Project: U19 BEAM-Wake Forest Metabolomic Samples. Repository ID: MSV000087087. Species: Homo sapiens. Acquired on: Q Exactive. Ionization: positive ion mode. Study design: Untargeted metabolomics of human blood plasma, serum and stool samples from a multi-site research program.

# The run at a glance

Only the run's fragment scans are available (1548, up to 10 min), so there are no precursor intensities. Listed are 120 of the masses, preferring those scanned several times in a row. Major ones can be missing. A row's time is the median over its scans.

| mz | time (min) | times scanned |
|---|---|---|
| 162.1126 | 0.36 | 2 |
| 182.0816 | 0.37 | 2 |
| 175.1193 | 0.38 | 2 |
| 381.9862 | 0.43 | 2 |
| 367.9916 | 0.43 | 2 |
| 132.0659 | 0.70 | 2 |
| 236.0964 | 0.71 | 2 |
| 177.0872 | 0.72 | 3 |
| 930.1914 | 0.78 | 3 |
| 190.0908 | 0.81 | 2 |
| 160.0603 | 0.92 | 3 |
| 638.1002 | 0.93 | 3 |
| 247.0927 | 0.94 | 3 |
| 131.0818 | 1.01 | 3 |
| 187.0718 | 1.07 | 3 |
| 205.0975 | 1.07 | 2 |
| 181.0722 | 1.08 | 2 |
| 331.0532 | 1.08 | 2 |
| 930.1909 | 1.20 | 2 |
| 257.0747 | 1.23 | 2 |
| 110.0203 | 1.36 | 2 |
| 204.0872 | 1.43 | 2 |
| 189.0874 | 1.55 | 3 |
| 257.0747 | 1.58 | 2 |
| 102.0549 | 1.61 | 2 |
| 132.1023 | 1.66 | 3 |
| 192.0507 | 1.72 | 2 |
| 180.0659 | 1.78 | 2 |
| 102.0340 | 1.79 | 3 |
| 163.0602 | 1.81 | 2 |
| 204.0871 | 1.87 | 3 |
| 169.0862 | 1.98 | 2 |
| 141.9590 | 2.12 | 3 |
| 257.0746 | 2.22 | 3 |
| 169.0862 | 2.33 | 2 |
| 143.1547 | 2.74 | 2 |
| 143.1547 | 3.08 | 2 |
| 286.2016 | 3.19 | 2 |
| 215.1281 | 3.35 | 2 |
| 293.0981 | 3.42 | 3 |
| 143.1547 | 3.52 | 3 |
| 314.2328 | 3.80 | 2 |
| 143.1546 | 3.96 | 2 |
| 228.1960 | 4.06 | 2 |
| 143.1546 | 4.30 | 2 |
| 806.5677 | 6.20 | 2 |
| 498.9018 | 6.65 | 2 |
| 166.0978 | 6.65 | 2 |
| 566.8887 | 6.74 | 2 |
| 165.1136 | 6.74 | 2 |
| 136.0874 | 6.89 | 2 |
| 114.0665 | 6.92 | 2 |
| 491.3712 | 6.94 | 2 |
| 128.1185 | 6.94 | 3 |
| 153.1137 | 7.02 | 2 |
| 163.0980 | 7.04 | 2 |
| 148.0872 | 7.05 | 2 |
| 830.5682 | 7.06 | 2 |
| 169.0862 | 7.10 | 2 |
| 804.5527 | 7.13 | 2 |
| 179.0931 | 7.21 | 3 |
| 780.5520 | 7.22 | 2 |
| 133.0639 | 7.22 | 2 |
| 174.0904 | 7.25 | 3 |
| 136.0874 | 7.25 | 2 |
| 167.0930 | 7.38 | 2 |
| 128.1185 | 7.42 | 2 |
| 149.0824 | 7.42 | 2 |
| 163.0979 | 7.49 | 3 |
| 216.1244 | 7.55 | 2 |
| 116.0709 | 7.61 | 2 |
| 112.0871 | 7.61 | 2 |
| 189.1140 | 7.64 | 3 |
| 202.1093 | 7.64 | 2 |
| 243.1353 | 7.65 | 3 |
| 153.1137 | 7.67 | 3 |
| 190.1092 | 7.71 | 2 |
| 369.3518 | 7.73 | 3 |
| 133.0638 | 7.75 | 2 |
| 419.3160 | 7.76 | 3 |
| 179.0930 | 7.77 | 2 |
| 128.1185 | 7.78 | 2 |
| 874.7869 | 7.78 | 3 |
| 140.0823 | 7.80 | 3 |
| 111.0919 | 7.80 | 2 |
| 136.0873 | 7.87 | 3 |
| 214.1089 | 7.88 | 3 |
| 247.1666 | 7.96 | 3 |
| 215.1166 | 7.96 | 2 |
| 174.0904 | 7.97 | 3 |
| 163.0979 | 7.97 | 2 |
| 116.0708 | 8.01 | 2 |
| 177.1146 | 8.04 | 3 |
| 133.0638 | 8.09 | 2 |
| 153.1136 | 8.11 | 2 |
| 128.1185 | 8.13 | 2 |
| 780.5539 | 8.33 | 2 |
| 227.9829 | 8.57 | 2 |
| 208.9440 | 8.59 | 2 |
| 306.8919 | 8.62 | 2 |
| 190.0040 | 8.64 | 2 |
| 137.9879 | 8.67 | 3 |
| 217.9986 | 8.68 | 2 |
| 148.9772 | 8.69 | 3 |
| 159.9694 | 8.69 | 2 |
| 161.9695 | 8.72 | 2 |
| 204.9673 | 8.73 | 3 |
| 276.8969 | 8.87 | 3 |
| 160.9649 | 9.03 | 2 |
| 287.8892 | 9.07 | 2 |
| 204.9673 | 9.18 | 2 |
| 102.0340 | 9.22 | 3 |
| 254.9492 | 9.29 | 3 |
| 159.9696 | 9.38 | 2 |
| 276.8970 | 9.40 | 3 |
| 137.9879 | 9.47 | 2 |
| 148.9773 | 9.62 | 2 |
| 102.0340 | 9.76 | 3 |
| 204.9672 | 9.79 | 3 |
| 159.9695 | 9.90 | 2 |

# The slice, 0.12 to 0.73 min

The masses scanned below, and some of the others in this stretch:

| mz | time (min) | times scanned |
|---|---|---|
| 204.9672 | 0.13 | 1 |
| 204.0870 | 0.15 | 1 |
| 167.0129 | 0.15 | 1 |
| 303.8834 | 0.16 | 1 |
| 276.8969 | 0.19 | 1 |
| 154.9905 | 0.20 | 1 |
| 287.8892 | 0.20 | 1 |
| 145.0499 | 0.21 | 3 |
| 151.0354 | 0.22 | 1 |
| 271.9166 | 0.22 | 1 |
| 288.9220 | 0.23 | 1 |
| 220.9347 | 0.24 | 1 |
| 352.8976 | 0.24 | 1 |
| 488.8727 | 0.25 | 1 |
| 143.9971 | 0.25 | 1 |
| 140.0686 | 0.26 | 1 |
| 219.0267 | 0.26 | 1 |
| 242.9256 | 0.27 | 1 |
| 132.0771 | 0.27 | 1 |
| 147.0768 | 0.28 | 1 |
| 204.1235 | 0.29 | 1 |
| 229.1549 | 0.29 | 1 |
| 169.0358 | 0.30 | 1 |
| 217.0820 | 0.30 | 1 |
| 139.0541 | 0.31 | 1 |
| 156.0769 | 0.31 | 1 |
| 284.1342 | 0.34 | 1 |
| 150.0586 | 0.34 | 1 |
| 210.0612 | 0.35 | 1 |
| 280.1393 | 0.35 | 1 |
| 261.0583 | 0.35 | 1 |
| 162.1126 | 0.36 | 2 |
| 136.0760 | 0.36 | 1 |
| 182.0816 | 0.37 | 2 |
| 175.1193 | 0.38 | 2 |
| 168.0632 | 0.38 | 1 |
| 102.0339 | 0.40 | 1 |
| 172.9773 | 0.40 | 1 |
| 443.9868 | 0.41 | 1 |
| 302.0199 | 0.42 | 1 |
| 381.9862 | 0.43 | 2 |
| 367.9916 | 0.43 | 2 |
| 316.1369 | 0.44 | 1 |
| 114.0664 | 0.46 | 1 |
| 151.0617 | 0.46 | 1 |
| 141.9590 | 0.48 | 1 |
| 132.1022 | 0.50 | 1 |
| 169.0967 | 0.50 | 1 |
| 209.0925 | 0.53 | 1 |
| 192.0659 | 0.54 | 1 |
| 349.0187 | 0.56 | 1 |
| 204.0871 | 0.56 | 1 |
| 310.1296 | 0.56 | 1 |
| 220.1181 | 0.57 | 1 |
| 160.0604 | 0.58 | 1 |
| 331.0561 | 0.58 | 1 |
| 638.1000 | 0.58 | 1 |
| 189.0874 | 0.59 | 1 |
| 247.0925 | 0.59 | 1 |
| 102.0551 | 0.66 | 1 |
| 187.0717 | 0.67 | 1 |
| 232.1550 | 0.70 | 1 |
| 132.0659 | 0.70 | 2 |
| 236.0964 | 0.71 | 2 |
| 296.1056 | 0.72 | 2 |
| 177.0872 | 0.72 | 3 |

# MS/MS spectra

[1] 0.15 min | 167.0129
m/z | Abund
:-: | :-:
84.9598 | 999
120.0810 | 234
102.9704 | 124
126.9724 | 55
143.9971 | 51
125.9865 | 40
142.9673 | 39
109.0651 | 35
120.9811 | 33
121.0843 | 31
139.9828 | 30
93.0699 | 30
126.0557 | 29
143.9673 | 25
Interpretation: Probably not a sample metabolite as such: calcium adduct ion, CaC5H7N2O2+.

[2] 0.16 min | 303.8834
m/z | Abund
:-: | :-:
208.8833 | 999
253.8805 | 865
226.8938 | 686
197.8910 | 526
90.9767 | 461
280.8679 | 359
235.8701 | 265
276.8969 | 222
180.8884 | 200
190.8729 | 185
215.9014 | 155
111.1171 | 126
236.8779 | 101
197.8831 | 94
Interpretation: Reads as inorganic or metal-containing ion.

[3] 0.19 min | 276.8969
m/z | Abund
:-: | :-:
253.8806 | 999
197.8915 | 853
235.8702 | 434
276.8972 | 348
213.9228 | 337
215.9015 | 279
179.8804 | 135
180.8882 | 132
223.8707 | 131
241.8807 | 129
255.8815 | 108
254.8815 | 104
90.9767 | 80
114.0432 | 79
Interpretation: Reads as inorganic or metal-containing ion.

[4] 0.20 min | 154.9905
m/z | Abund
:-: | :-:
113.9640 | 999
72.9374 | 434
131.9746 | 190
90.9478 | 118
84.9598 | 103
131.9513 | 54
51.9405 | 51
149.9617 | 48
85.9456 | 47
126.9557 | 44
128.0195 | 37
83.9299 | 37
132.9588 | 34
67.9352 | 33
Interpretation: Reads as inorganic or metal-containing ion.

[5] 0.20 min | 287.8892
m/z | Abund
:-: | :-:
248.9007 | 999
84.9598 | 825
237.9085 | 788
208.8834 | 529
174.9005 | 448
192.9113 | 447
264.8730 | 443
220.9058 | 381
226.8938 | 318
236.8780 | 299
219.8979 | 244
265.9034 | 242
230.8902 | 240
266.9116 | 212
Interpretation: Reads as inorganic or metal-containing ion.

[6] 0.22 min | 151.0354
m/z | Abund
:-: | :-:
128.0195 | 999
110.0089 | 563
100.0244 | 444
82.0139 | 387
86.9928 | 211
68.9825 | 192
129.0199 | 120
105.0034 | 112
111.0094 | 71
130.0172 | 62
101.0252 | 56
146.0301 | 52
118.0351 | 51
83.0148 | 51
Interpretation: Probably not a sample metabolite as such: magnesium adduct ion, MgC5H7N2O2+.

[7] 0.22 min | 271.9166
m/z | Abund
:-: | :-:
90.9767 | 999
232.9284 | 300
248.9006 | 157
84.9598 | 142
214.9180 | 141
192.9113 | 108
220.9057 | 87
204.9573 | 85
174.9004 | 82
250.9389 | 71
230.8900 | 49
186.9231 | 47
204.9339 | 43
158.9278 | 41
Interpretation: Reads as inorganic or metal-containing ion.

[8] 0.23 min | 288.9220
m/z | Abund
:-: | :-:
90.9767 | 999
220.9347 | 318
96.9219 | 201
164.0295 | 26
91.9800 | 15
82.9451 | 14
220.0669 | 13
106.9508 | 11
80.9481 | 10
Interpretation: Reads as inorganic or metal-containing ion.

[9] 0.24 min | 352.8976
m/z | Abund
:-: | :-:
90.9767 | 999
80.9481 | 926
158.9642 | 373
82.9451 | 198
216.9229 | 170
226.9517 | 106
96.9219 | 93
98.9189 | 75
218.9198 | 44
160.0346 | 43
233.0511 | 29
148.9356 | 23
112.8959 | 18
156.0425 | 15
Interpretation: Reads as inorganic or metal-containing ion.

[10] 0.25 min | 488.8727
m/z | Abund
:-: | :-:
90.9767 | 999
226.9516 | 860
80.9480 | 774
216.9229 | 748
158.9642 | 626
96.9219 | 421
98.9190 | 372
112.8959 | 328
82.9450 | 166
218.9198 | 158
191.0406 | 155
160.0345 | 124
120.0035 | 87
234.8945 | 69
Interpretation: Reads as inorganic or metal-containing ion.

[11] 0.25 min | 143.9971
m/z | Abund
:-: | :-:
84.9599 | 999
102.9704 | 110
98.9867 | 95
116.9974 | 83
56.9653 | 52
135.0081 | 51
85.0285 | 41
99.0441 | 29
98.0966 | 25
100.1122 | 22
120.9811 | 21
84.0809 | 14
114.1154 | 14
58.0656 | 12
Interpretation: Reads as inorganic or metal-containing ion.

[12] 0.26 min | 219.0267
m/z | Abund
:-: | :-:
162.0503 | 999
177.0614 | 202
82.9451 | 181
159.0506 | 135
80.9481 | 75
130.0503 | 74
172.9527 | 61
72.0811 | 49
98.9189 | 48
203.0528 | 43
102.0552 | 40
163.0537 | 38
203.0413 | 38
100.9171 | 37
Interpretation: Tentative composition C6H12KO6+. A better scan would help confirm this. Much of the strong signal is not assigned to this ion.

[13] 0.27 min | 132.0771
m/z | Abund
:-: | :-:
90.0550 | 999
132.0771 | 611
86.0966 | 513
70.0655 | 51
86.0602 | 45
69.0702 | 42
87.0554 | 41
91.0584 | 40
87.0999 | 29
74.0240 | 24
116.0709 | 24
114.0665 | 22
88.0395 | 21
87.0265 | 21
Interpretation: [M+H]+ of C4H9N3O2, probably Creatine, CN(CC(=O)O)C(=N)N.
Peaks: 87.0554 = C3H7N2O+ (CH3NO lost); 90.0550 = C3H8NO2+ (CH2N2 lost); 132.0771 = C4H10N3O2+ precursor
Ranked candidates for C4H9N3O2 [M+H]+: Creatine, CN(CC(=O)O)C(=N)N (0.89); none of these (0.11)

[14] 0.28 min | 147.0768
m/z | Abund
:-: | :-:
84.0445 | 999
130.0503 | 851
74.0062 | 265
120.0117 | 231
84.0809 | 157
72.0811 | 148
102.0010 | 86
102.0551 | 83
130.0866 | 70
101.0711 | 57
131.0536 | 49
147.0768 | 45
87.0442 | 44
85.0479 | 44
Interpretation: [M+H]+ of C5H10N2O3, probably Glutamine, NC(=O)CCC(N)C(=O)O. Likely class: Carboxylic acids and derivatives.
Peaks: 72.0811 = C4H10N+ (CHNO3 lost); 84.0445 = C4H6NO+ (CH5NO2 lost); 87.0442 = C4H7O2+ (CH4N2O lost); 101.0711 = C4H9N2O+ (CH2O2 lost); 102.0551 = C4H8NO2+ (CH3NO lost); 130.0503 = C5H8NO3+ (NH3 lost); 147.0768 = C5H11N2O3+ precursor
Ranked candidates for C5H10N2O3 [M+H]+: Glutamine, NC(=O)CCC(N)C(=O)O (0.87); none of these (0.13)

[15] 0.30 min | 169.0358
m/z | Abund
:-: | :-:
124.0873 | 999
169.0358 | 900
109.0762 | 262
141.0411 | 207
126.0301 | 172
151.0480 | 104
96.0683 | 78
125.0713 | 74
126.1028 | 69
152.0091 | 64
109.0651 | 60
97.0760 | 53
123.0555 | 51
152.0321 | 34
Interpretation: Ion formula C5H5N4O3+; adduct and structure open. Much of the strong signal is not assigned to this ion.

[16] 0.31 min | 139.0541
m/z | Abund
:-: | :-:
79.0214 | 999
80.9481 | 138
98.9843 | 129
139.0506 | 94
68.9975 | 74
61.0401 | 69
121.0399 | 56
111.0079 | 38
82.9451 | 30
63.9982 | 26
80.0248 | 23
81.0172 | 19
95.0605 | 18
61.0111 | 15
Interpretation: Tentative formulas, best first: C3H11N2O2S+, score 0.39. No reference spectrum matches.

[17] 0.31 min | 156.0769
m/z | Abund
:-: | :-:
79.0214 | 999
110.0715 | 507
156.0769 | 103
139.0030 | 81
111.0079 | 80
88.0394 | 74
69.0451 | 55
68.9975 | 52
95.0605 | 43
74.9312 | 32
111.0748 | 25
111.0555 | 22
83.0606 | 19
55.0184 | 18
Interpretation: [M+H]+ of C6H9N3O2, probably histidine, NC(Cc1c[nH]cn1)C(=O)O. Much of the strong signal is not assigned to this ion.

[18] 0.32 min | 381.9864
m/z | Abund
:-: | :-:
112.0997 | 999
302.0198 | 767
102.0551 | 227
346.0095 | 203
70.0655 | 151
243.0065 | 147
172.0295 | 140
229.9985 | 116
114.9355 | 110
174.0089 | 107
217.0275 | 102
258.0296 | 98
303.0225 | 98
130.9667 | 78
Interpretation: Probably not a sample metabolite as such: iron adduct ion, FeC13H12NO9+.

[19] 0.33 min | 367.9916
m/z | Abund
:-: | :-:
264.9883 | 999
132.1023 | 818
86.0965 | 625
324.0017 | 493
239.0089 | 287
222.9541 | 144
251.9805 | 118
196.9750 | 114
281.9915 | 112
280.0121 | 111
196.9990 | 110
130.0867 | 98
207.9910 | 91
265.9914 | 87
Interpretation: Reads as metal adduct ion.

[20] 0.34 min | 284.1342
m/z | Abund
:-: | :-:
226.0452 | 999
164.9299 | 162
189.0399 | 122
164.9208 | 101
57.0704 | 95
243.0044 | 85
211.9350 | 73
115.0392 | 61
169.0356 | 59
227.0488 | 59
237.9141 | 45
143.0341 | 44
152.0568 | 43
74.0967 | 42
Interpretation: Low-mass fragments fit 57.0704 C4H9+. No confident formula. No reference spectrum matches.

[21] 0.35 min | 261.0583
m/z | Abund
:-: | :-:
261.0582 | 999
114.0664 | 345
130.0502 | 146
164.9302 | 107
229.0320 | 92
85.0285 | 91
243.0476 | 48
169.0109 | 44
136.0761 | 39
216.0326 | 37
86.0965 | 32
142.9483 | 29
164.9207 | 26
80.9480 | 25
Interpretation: Ion formula C8H14NaO8+; adduct and structure open. A better scan would help confirm this.

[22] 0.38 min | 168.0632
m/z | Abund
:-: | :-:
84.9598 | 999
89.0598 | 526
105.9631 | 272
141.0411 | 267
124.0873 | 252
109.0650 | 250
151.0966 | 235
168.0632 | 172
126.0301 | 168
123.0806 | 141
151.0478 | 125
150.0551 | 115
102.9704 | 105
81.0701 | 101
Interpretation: Ion formula C6H11NNaO3+; adduct and structure open. Another ion of the same compound would help confirm this. Much of the strong signal is not assigned to this ion.

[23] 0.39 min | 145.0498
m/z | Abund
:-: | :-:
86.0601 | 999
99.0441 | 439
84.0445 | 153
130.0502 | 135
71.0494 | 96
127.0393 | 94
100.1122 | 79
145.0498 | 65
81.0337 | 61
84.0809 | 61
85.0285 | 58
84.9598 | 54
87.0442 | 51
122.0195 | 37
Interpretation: Tentative composition C6H9O4+. Much of the strong signal is not assigned to this ion.

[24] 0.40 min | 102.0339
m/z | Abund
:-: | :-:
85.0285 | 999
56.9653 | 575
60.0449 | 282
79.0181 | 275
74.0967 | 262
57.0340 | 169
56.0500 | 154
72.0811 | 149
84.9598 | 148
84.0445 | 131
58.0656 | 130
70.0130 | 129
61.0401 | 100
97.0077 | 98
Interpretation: No confident formula. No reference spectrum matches.

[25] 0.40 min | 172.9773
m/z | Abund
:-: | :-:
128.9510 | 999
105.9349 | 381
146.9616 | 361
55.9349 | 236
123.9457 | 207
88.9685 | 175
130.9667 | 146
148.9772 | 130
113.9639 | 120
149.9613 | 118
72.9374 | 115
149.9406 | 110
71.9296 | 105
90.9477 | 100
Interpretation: Reads as inorganic or metal-containing ion.

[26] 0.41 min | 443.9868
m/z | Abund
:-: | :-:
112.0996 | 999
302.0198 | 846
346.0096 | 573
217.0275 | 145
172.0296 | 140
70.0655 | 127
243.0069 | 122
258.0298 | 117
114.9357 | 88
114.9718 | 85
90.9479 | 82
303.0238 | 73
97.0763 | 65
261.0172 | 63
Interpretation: Neutral losses: H3PO4 to 346.0096. Low-mass fragments fit 97.0763 C5H9N2+, 70.0655 C4H8N+. No confident formula. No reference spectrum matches.

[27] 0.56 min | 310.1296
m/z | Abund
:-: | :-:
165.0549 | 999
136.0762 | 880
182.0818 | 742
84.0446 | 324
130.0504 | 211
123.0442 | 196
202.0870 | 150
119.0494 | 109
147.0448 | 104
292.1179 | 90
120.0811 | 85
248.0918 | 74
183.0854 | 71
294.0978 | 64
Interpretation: Ion C15H20NO6+, likely [M+H]+ of C15H19NO6; structure open.
Peaks: 84.0446 = C4H6NO+; 119.0494 = C8H7O+ (C7H13NO5 lost); 120.0811 = C8H10N+ (C7H10O6 lost); 123.0442 = C7H7O2+ (C8H13NO4 lost); 130.0504 = C5H8NO3+ (C10H12O3 lost); 136.0762 = C8H10NO+ (C7H10O5 lost); 147.0448 = C9H7O2+ (C6H13NO4 lost); 165.0549 = C9H9O3+ (C6H11NO3 lost); 182.0818 = C9H12NO3+ (C6H8O3 lost); 202.0870 = C12H12NO2+ (C3H8O4 lost); 248.0918 = C13H14NO4+ (C2H6O2 lost); 292.1179 = C15H18NO5+ (H2O lost); 294.0978 = C14H16NO6+ (CH4 lost)
Ranked candidates for C15H19NO6 [M+H]+: CC(CCC(=O)NC(Cc1ccc(O)cc1)C(=O)O)C(=O)O (in silico) (0.07); O=C(O)CCCCC(=O)NC(Cc1ccc(O)cc1)C(=O)O (in silico) (0.07); none of these (0.86)

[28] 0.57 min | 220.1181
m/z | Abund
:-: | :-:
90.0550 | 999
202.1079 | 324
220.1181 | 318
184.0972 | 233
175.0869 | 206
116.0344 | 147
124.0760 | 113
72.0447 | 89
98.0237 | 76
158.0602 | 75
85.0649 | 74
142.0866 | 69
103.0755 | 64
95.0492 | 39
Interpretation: C9H17NO5, seen as [M+H]+. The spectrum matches pantothenic acid, CC(C)(CO)C(O)C(=O)NCCC(=O)O (MSI level 2).
Peaks: 72.0447 = C3H6NO+ (C6H12O4 lost); 85.0649 = C5H9O+ (C4H9NO4 lost); 90.0550 = C3H8NO2+ (C6H10O3 lost); 95.0492 = C6H7O+; 98.0237 = C4H4NO2+; 103.0755 = C5H11O2+ from *C(O)C(C)(C)CO; 116.0344 = C4H6NO3+ from *C(=O)NCCC(=O)O; 124.0760 = C7H10NO+; 142.0866 = C7H12NO2+ (C2H6O3 lost); 184.0972 = C9H14NO3+ (2 H2O lost); 202.1079 = C9H16NO4+ (H2O lost); 220.1181 = C9H18NO5+ precursor

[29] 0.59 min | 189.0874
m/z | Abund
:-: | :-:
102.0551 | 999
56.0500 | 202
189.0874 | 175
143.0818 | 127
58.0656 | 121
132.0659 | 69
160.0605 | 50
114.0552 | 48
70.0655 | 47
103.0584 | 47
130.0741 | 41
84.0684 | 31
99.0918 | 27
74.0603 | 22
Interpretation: Ion formula C7H13N2O4+; adduct and structure open. May be an in-source fragment.
Peaks: 56.0500 = C3H6N+ (C4H7NO4 lost); 58.0656 = C3H8N+ (C4H5NO4 lost); 70.0655 = C4H8N+ (C3H5NO4 lost); 102.0551 = C4H8NO2+ (C3H5NO2 lost); 114.0552 = C5H8NO2+ (C2H5NO2 lost); 132.0659 = C5H10NO3+ (C2H3NO lost); 143.0818 = C6H11N2O2+ (CH2O2 lost); 160.0605 = C6H10NO4+ (CH3N lost); 189.0874 = C7H13N2O4+ precursor

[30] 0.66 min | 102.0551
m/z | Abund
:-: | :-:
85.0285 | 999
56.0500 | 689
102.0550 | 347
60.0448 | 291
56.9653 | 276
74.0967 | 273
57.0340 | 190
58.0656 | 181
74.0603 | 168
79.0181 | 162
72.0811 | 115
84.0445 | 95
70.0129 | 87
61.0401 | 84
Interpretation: Ion formula C4H8NO2+; adduct and structure open. May be an in-source fragment.
Peaks: 56.0500 = C3H6N+ (CH2O2 lost); 57.0340 = C3H5O+ (CH3NO lost); 58.0656 = C3H8N+ (CO2 lost); 60.0448 = C2H6NO+ (C2H2O lost); 74.0603 = C3H8NO+ (CO lost); 84.0445 = C4H6NO+ (H2O lost); 85.0285 = C4H5O2+ (NH3 lost); 102.0550 = C4H8NO2+ precursor

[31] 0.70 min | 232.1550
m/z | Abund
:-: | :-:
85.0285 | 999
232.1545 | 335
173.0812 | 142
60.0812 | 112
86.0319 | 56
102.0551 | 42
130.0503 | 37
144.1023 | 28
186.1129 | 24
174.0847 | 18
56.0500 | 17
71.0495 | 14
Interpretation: C11H21NO4, seen as [M+H]+: CAR 4:0.
Peaks: 60.0812 = C3H10N+ (C8H12O4 lost); 71.0495 = C4H7O+ (C7H15NO3 lost); 85.0285 = C4H5O2+ (C7H17NO2 lost); 144.1023 = C7H14NO2+ (C4H8O2 lost); 173.0812 = C8H13O4+ (C3H9N lost); 232.1545 = C11H22NO4+ precursor

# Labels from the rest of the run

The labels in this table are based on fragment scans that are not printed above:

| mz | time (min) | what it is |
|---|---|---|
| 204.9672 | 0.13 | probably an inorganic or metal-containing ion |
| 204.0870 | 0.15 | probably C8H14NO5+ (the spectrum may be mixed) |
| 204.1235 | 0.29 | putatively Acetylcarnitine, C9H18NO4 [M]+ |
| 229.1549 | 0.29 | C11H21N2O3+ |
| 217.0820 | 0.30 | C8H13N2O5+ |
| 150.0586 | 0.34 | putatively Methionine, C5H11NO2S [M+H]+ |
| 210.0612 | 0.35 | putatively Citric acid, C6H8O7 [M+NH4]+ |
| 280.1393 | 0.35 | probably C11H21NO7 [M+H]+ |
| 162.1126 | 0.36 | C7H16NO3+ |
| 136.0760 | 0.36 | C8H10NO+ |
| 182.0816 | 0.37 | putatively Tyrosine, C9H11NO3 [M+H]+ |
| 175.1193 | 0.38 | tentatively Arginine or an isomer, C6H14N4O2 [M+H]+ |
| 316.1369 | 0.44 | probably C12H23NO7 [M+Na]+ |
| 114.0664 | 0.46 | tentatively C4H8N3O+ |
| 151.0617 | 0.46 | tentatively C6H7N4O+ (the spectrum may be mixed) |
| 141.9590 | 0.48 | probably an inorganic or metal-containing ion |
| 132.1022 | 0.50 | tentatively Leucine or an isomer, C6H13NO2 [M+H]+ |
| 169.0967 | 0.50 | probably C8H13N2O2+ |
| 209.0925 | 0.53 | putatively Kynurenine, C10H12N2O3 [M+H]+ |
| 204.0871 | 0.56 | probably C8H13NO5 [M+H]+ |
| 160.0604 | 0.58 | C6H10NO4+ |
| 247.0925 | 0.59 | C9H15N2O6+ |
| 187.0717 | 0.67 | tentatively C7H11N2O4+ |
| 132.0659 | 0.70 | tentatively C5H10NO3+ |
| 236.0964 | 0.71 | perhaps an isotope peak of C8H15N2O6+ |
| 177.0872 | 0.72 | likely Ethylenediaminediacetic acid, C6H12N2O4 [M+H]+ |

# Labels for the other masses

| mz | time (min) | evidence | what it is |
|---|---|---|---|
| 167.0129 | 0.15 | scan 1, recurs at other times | probably a calcium adduct ion (perhaps background, or a peak's tail) |
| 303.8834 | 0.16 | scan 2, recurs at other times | probably an inorganic or metal-containing ion (perhaps background, or a peak's tail) |
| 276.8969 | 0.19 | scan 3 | probably an inorganic or metal-containing ion |
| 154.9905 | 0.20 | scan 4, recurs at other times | probably an inorganic or metal-containing ion (perhaps background, or a peak's tail) |
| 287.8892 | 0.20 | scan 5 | probably an inorganic or metal-containing ion |
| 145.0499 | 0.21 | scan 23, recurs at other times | tentatively C6H9O4+ (the spectrum may be mixed) (perhaps background, or a peak's tail) |
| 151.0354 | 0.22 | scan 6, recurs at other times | probably a magnesium adduct ion (perhaps background, or a peak's tail) |
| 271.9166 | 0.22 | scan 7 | probably an inorganic or metal-containing ion |
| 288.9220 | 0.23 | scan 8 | probably an inorganic or metal-containing ion |
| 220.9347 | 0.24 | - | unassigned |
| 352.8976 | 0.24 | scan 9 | probably an inorganic or metal-containing ion |
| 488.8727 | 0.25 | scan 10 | probably an inorganic or metal-containing ion |
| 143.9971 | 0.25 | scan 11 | probably an inorganic or metal-containing ion |
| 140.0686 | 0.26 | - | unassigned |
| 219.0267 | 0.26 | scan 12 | tentatively C6H12KO6+ (the spectrum may be mixed) |
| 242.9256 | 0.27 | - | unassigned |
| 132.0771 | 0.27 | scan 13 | likely Creatine, C4H9N3O2 [M+H]+ |
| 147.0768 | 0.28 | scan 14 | likely Glutamine, C5H10N2O3 [M+H]+ |
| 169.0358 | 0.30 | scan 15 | probably C5H5N4O3+ (the spectrum may be mixed) |
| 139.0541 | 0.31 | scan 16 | unassigned |
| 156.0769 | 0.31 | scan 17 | likely histidine, C6H9N3O2 [M+H]+ (the spectrum may be mixed) |
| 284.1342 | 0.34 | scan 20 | unassigned |
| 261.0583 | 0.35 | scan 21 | probably C8H14NaO8+ |
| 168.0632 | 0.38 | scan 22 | probably C6H11NNaO3+ (the spectrum may be mixed) |
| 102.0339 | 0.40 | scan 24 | unassigned |
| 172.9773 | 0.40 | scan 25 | probably an inorganic or metal-containing ion |
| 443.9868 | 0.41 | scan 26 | unassigned |
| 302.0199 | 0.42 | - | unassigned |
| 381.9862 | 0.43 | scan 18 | probably an iron adduct ion |
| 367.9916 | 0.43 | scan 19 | probably a metal adduct ion |
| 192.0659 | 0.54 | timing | probably [M+H-NH3]+ of the molecule that gives 209.0925 (putatively Kynurenine) |
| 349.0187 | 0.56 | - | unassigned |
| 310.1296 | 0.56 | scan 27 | probably C15H19NO6 [M+H]+ |
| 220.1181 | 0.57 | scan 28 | putatively pantothenic acid, C9H17NO5 [M+H]+ |
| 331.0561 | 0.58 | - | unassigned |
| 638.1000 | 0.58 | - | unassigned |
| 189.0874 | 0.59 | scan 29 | C7H13N2O4+ |
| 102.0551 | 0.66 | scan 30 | C4H8NO2+ |
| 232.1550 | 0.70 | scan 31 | putatively CAR 4:0, C11H21NO4 [M+H]+ |
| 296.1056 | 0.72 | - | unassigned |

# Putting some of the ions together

- At 0.53 min, 2 masses probably come from one molecule, putatively Kynurenine (C10H12N2O3): 209.0925 [M+H]+ and 192.0659 [M+H-NH3]+.